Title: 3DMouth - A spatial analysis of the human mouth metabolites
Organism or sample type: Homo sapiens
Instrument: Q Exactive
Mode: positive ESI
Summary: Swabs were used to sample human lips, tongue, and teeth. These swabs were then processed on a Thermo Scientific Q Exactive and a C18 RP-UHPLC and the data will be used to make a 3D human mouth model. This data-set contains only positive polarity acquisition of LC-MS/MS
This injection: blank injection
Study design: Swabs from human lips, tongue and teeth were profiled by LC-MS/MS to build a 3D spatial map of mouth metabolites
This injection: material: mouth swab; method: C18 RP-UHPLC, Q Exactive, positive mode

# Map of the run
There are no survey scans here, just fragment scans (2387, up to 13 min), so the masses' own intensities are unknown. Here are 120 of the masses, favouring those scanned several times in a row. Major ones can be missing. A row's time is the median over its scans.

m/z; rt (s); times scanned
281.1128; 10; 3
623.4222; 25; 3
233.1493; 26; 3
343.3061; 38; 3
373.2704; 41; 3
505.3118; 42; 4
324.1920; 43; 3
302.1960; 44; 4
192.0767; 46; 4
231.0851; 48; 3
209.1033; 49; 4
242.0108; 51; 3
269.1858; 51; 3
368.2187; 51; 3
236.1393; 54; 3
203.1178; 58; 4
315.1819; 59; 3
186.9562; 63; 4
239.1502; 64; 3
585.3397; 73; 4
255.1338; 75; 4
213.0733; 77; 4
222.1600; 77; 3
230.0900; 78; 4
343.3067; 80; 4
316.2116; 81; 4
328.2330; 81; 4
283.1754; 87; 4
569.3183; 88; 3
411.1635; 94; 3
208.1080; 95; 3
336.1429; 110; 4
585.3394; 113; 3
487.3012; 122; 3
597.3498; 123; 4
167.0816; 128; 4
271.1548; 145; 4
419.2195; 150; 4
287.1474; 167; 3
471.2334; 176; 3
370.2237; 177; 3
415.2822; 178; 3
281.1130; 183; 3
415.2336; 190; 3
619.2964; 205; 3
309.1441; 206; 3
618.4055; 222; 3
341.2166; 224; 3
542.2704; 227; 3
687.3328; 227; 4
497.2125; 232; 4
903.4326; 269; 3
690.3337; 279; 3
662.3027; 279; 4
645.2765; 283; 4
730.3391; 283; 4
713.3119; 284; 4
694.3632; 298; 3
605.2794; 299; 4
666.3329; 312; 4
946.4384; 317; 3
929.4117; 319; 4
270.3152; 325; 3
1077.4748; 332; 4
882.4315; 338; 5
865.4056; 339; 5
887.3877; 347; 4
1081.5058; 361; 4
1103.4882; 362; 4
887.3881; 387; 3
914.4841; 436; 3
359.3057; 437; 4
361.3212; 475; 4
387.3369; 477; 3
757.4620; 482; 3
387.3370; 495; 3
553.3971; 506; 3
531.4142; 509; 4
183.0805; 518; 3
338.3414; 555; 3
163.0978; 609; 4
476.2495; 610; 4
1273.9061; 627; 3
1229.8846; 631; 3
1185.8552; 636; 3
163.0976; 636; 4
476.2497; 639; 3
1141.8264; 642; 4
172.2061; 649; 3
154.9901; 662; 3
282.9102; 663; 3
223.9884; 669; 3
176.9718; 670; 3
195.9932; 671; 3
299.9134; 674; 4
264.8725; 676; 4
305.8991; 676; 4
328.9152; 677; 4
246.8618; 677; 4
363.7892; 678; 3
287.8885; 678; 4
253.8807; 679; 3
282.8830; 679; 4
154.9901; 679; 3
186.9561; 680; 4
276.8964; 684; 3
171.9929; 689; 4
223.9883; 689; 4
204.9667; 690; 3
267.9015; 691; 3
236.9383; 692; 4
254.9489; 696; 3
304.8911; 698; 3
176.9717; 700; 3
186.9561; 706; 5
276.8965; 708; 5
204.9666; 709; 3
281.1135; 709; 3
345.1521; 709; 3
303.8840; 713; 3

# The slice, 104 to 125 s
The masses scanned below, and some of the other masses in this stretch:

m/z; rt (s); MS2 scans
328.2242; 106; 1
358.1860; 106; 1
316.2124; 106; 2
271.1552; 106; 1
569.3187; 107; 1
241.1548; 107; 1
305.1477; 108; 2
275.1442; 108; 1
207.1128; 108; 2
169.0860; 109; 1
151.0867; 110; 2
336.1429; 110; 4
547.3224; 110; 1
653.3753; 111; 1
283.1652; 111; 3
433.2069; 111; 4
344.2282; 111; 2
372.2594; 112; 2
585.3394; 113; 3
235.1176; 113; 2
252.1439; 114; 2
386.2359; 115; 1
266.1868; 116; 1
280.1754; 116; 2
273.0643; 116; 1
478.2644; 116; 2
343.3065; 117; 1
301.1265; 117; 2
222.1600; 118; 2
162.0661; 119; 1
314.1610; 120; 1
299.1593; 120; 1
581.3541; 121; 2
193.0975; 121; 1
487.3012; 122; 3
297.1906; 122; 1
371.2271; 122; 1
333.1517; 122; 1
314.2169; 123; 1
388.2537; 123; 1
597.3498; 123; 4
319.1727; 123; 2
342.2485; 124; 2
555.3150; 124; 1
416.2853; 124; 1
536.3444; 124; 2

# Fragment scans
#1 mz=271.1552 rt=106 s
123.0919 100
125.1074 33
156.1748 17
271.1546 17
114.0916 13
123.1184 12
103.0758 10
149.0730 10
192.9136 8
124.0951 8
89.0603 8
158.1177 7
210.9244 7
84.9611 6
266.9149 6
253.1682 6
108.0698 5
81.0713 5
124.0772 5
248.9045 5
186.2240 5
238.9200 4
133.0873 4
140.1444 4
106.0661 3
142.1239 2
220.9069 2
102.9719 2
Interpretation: Ion C15H19N4O+, likely [M+H]+ of C15H18N4O; structure open. Confidence 0.85. Likely class: Benzene and substituted derivatives.
Ranked candidates for C15H18N4O [M+H]+: 1,3-bis(5-amino-2-methylphenyl)urea, Cc1ccc(N)cc1NC(=O)Nc1cc(N)ccc1C: 0.32; 1,3-bis(3-amino-4-methylphenyl)urea, Cc1ccc(NC(=O)Nc2ccc(C)c(N)c2)cc1N: 0.12; not listed: 0.56
Fragment ions: 271.1546: C15H19N4O+ precursor; 149.0730: C8H9N2O+ loss of C7H10N2; 125.1074: C7H13N2+ loss of C8H6N2O; 124.0772: C7H10NO+ loss of C8H9N3; 123.1184: C9H15+ loss of C6H4N4O; 123.0919: C7H11N2+ loss of C8H8N2O; 114.0916: C6H12NO+ loss of C9H7N3; 81.0713: C6H9+ loss of C9H10N4O

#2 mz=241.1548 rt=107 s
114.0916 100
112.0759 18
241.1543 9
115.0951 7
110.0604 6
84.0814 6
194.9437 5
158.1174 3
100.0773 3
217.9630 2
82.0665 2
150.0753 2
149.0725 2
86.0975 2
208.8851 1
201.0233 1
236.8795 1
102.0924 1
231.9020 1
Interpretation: Ion C12H21N2O3+, likely [M+H]+ of C12H20N2O3; structure open. Confidence 0.86.
Fragment ions: 241.1543: C12H21N2O3+ precursor; 114.0916: C6H12NO+ loss of C6H9NO2; 112.0759: C6H10NO+ loss of C6H11NO2; 110.0604: C6H8NO+ loss of C6H13NO2; 84.0814: C5H10N+ loss of C7H11NO3

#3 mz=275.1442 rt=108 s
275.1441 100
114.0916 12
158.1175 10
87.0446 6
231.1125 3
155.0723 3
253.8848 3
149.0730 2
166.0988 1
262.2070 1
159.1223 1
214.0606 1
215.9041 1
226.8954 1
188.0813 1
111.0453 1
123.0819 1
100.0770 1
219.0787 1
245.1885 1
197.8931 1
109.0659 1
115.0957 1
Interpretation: Ion formula probably C11H24NaO6+. This ion alone may not settle the call.

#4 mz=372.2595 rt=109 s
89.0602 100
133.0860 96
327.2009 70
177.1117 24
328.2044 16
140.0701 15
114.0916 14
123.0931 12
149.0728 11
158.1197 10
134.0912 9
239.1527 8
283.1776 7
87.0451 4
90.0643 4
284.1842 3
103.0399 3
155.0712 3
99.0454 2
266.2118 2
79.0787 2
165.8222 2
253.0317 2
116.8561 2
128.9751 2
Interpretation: Ion C16H38NO8+, likely [M+NH4]+ of C16H34O8; structure open. Confidence 0.85. Likely class: Organooxygen compounds.
Fragment ions: 327.2009: C14H31O8+ loss of C2H7N; 283.1776: C12H27O7+ loss of C4H11NO; 177.1117: C8H17O4+; 158.1197: C8H16NO2+; 133.0860: C6H13O3+; 89.0602: C4H9O2+

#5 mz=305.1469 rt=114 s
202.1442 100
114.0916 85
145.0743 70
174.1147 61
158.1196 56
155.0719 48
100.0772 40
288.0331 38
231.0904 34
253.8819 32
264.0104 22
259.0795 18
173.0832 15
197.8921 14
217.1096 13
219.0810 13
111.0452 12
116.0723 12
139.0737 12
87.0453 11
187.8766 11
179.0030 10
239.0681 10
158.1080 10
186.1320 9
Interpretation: Low-mass fragments fit 158.1196 C8H16NO2+, 116.0723 C5H10NO2+, 87.0453 C4H7O2+. No formula scored well. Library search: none.

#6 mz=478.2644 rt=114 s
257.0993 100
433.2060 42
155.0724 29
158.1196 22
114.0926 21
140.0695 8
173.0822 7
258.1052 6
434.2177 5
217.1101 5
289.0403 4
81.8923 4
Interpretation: Mass differences fit C2H7N to 433.2060. Low-mass fragments fit 158.1196 C8H16NO2+. No formula scored well. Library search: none.

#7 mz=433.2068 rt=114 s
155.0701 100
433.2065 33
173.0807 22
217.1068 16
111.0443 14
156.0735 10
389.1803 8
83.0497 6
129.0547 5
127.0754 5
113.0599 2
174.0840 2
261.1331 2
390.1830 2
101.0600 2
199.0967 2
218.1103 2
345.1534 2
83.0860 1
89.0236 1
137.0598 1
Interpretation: Tentatively 1,4,7,14,17,20-hexaoxacyclohexacosane-8,13,21,26-tetrone, O=C1CCCCC(=O)OCCOCCOC(=O)CCCCC(=O)OCCOCCO1 (C20H32O10, [M+H]+). Confidence 0.67. Likely class: Carboxylic acids and derivatives.
Ranked candidates for C20H32O10 [M+H]+: 1,4,7,14,17,20-hexaoxacyclohexacosane-8,13,21,26-tetrone, O=C1CCCCC(=O)OCCOCCOC(=O)CCCCC(=O)OCCOCCO1: 0.67; not listed: 0.33
Fragment ions: 433.2065: C20H33O10+ precursor; 389.1803: C18H29O9+ loss of C2H4O; 217.1068: C10H17O5+; 129.0547: C6H9O3+; 127.0754: C7H11O2+; 111.0443: C6H7O2+; 83.0497: C5H7O+

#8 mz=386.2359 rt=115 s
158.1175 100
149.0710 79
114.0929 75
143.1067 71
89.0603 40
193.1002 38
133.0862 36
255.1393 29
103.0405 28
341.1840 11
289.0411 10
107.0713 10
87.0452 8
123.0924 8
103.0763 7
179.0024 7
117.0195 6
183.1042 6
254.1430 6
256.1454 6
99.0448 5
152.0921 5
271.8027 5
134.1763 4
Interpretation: Low-mass fragments fit 89.0603 C4H9O2+, 87.0452 C4H7O2+. No formula scored well. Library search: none.

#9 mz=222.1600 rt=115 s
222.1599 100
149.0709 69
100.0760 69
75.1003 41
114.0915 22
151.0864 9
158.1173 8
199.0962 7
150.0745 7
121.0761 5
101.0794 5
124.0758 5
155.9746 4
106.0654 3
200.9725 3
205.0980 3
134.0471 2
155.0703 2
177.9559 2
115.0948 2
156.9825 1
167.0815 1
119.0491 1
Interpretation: Ion C12H20N3O+, likely [M+H]+ of C12H19N3O; structure open. Confidence 0.87. Likely class: Benzene and substituted derivatives.
Ranked candidates for C12H19N3O [M+H]+: 3-(5-amino-2-methylphenyl)-1,1-diethylurea, CCN(CC)C(=O)Nc1cc(N)ccc1C: 0.05; 3-(3-amino-4-methylphenyl)-1,1-diethylurea, CCN(CC)C(=O)Nc1ccc(C)c(N)c1: 0.05; 3-(3-amino-2-methylphenyl)-1,1-diethylurea, CCN(CC)C(=O)Nc1cccc(N)c1C: 0.04; not listed: 0.86
Fragment ions: 222.1599: C12H20N3O+ precursor; 151.0864: C8H11N2O+ loss of C4H9N; 149.0709: C8H9N2O+ loss of C4H11N; 124.0758: C7H10NO+ loss of C5H10N2; 121.0761: C7H9N2+ loss of C5H11NO; 114.0915: C6H12NO+ loss of C6H8N2; 106.0654: C7H8N+ loss of C5H12N2O; 100.0760: C5H10NO+ loss of C7H10N2

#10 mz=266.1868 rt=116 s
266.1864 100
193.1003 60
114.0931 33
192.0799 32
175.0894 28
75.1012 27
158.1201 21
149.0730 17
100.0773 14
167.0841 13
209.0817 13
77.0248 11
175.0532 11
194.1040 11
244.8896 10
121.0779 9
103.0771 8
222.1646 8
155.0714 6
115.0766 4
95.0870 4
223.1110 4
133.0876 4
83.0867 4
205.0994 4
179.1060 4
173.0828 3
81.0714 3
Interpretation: Ion formula C14H24N3O2+; adduct and structure open. This scan alone may not settle the call. Some main peaks are unassigned, so the spectrum may be mixed.

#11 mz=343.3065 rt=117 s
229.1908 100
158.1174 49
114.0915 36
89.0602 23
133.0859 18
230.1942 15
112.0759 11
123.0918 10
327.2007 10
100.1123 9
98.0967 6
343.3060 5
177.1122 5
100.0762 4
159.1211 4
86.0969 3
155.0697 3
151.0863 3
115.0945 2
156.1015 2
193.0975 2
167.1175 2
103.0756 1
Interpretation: Low-mass fragments fit 100.1123 C6H14N+, 98.0967 C6H12N+, 89.0602 C4H9O2+. No formula scored well. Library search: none.

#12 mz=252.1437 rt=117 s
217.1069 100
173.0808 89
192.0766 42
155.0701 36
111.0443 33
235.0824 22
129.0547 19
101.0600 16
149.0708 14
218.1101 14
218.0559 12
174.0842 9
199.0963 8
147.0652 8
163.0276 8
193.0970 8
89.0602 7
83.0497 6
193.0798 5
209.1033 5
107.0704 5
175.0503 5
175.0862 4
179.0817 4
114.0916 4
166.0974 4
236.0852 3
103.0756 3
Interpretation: Tentatively 6-[2-(2-hydroxyethoxy)ethoxy]-6-oxohexanoic acid, O=C(O)CCCCC(=O)OCCOCCO or a related isomer (C10H18O6, [M+NH4]+). Confidence 0.52.
Ranked candidates for C10H18O6 [M+NH4]+: 6-[2-(2-hydroxyethoxy)ethoxy]-6-oxohexanoic acid, O=C(O)CCCCC(=O)OCCOCCO: 0.41; bis(2-hydroxyethyl) hexanedioate, O=C(CCCCC(=O)OCCO)OCCO: 0.22; bis(2-hydroxyethyl) 3-methylpentanedioate, CC(CC(=O)OCCO)CC(=O)OCCO: 0.04; not listed: 0.33
Fragment ions: 217.1069: C10H17O5+ loss of H2O + NH3; 209.1033: C8H17O6+ loss of C2H5N; 199.0963: C10H15O4+ loss of 2 H2O + NH3; 147.0652: C6H11O4+ loss of C4H11NO2; 129.0547: C6H9O3+; 111.0443: C6H7O2+; 107.0704: C4H11O3+ loss of C6H11NO3; 101.0600: C5H9O2+ loss of C5H13NO4; 89.0602: C4H9O2+ loss of C6H13NO4; 83.0497: C5H7O+

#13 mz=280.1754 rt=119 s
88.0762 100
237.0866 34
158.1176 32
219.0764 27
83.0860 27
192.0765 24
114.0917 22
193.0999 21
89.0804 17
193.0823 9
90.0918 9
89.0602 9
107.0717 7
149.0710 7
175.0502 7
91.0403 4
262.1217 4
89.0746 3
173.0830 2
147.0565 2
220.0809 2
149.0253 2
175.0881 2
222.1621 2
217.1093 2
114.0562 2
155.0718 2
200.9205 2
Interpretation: Ion formula probably C12H26NO6+. This scan alone may not settle the call. Confidence 0.73.
Fragment ions: 158.1176: C8H16NO2+ loss of C4H10O4; 107.0717: C4H11O3+ loss of C8H15NO3; 91.0403: C3H7O3+ loss of C9H19NO3; 89.0602: C4H9O2+ loss of C8H17NO4; 83.0860: C6H11+ loss of C6H15NO6

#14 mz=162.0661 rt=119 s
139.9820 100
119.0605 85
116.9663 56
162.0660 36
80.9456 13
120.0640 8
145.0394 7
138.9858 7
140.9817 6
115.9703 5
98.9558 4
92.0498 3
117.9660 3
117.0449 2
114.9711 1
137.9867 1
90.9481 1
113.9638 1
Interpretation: Ion C8H8N3O+, likely [M+H]+ of C8H7N3O; structure open. Some main peaks are unassigned, so the spectrum may be mixed.

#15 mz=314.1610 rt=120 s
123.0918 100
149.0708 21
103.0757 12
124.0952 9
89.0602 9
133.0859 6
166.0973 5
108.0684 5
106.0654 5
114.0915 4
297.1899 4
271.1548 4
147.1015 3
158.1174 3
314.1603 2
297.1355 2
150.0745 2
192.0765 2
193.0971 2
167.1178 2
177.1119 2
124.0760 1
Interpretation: Ion formula probably C16H20N5O2+. Confidence 0.75.
Fragment ions: 314.1603: C16H20N5O2+ precursor; 271.1548: C15H19N4O+ loss of HNCO; 166.0973: C8H12N3O+ loss of C8H8N2O; 149.0708: C8H9N2O+ loss of C8H11N3O; 123.0918: C7H11N2+ loss of C9H9N3O2; 114.0915: C6H12NO+; 106.0654: C7H8N+; 103.0757: C5H11O2+

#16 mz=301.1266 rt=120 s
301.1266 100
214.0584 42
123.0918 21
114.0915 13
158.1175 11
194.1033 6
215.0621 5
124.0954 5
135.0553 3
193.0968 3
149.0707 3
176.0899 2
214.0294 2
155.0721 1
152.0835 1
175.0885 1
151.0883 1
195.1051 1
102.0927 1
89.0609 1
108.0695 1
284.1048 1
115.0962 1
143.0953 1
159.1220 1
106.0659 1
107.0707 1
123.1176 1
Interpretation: Ion formula C12H22NaO7+; adduct and structure open. This ion alone may not settle the call.

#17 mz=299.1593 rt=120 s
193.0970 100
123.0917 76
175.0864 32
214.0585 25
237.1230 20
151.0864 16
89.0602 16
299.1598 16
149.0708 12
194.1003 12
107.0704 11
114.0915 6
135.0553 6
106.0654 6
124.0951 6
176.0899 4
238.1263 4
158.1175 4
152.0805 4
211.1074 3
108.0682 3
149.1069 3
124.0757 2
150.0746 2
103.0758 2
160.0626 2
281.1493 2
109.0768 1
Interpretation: Ion formula probably C14H23N2O5+. Confidence 0.81.
Fragment ions: 299.1598: C14H23N2O5+ precursor; 237.1230: C12H17N2O3+ loss of C2H6O2; 193.0970: C10H13N2O2+ loss of C4H10O3; 151.0864: C8H11N2O+ loss of C6H12O4; 149.0708: C8H9N2O+ loss of C6H14O4; 135.0553: C7H7N2O+ loss of C7H16O4; 123.0917: C7H11N2+ loss of C7H12O5; 114.0915: C6H12NO+ loss of C8H11NO4; 107.0704: C4H11O3+ loss of C10H12N2O2; 106.0654: C7H8N+ loss of C7H15NO5; 89.0602: C4H9O2+

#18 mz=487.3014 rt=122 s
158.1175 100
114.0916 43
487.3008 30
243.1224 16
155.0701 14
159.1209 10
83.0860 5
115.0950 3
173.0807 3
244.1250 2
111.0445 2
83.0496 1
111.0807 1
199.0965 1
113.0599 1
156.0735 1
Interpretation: Formula candidates: C24H43N2O8+ 0.31. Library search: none.

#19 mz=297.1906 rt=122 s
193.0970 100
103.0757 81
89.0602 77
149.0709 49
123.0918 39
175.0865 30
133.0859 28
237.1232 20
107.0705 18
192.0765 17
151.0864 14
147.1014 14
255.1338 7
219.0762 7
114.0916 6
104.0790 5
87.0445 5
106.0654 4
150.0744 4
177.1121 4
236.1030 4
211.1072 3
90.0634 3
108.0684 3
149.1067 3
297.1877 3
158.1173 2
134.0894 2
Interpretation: Ion formula C13H29O7+; adduct and structure open. Some main peaks are unassigned, so the spectrum may be mixed.

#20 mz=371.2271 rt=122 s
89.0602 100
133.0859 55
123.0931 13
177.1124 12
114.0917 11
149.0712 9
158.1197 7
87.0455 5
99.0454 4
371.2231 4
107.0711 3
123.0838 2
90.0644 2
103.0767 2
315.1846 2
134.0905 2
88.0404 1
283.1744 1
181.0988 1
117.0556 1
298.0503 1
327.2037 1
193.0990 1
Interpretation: Likely Octaethylene glycol, OCCOCCOCCOCCOCCOCCOCCOCCO (C16H34O9, [M+H]+). Confidence 0.89. Likely class: Organooxygen compounds.
Ranked candidates for C16H34O9 [M+H]+: Octaethylene glycol, OCCOCCOCCOCCOCCOCCOCCOCCO: 0.89; not listed: 0.11
Fragment ions: 177.1124: C8H17O4+ loss of C8H18O5; 133.0859: C6H13O3+; 99.0454: C5H7O2+; 89.0602: C4H9O2+; 87.0455: C4H7O2+

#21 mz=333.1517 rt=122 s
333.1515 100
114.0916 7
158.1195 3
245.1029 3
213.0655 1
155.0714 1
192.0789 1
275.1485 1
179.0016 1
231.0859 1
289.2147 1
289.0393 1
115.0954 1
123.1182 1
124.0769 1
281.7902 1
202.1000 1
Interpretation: Ion formula probably C13H26NaO8+.

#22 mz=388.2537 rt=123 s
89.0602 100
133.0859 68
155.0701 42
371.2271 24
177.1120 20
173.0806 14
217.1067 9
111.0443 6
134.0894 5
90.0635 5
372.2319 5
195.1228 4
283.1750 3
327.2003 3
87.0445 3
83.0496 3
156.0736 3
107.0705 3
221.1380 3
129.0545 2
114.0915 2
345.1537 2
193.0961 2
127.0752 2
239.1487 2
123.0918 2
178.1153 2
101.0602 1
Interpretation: Appears at about the same time as scan 20, and the two masses fit one molecule, C16H34O9, as [M+H]+ there and [M+NH4]+ here. Tentatively Octaethylene glycol, OCCOCCOCCOCCOCCOCCOCCOCCO (C16H34O9, [M+NH4]+). Confidence 0.54. Likely class: Organooxygen compounds.
Ranked candidates for C16H34O9 [M+NH4]+: Octaethylene glycol, OCCOCCOCCOCCOCCOCCOCCOCCO: 0.54; not listed: 0.46
Fragment ions: 371.2271: C16H35O9+ loss of NH3; 195.1228: C8H19O5+ loss of C8H19NO4; 177.1120: C8H17O4+; 133.0859: C6H13O3+; 111.0443: C6H7O2+; 89.0602: C4H9O2+

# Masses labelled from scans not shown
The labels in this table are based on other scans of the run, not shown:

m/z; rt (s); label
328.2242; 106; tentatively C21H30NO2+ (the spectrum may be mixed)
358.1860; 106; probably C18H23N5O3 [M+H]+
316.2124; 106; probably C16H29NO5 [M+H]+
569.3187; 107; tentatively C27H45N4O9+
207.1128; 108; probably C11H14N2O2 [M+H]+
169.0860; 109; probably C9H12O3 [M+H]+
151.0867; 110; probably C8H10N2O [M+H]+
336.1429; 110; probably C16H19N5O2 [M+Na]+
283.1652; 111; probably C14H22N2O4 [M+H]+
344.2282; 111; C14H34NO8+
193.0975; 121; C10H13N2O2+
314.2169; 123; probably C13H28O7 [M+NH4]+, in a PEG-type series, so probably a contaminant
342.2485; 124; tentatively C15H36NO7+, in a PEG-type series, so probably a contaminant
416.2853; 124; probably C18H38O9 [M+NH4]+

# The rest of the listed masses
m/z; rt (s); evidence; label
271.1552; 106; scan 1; probably C15H18N4O [M+H]+
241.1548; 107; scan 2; probably C12H20N2O3 [M+H]+
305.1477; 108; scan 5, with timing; probably [M+Na]+ of the molecule that gives 283.1652 (C14H22N2O4)
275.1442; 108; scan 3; tentatively C11H24NaO6+
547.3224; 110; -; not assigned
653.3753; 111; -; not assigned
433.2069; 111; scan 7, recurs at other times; tentatively 1,4,7,14,17,20-hexaoxacyclohexacosane-8,13,21,26-tetrone, C20H32O10 [M+H]+, usually a lab contaminant (perhaps background, or a peak's tail)
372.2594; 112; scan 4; probably C16H34O8 [M+NH4]+
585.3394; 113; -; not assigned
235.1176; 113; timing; probably [M+H]+ of the molecule that gives 252.1439 (C10H18O6), usually a lab contaminant
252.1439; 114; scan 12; tentatively 6-[2-(2-hydroxyethoxy)ethoxy]-6-oxohexanoic acid or an isomer, C10H18O6 [M+NH4]+, usually a lab contaminant
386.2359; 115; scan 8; not assigned
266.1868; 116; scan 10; probably C14H24N3O2+ (the spectrum may be mixed)
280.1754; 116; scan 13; tentatively C12H26NO6+
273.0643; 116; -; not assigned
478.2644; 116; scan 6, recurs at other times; not assigned (perhaps background, or a peak's tail)
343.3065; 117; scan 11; not assigned
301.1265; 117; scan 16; probably C12H22NaO7+
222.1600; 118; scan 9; probably C12H19N3O [M+H]+
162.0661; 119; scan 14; probably C8H7N3O [M+H]+ (the spectrum may be mixed)
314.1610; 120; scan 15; tentatively C16H20N5O2+
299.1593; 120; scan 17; tentatively C14H23N2O5+
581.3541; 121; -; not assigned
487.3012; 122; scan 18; not assigned
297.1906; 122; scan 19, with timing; probably [M+H]+ of the molecule that gives 314.2169 (C13H28O7), in a PEG-type series, so probably a contaminant
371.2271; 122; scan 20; likely Octaethylene glycol, C16H34O9 [M+H]+, usually a lab contaminant
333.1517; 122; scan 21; tentatively C13H26NaO8+
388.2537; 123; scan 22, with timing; probably [M+NH4]+ of the molecule that gives 371.2271 (likely Octaethylene glycol), usually a lab contaminant
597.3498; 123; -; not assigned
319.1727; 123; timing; probably [M+Na]+ of the molecule that gives 314.2169 (C13H28O7), in a PEG-type series, so probably a contaminant
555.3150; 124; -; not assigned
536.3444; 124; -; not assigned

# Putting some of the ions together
- At 111 s, 2 masses probably come from one molecule, C14H22N2O4: 283.1652 [M+H]+ and 305.1477 [M+Na]+.
- At 114 s, 2 masses probably come from one molecule, tentatively 6-[2-(2-hydroxyethoxy)ethoxy]-6-oxohexanoic acid or an isomer (C10H18O6), usually a lab contaminant: 252.1439 [M+NH4]+ and 235.1176 [M+H]+.
- At 122 s, 2 masses probably come from one molecule, likely Octaethylene glycol (C16H34O9), usually a lab contaminant: 371.2271 [M+H]+ and 388.2537 [M+NH4]+.
- At 123 s, 3 masses probably come from one molecule, C13H28O7, in a PEG-type series, so probably a contaminant: 314.2169 [M+NH4]+, 297.1906 [M+H]+ and 319.1727 [M+Na]+.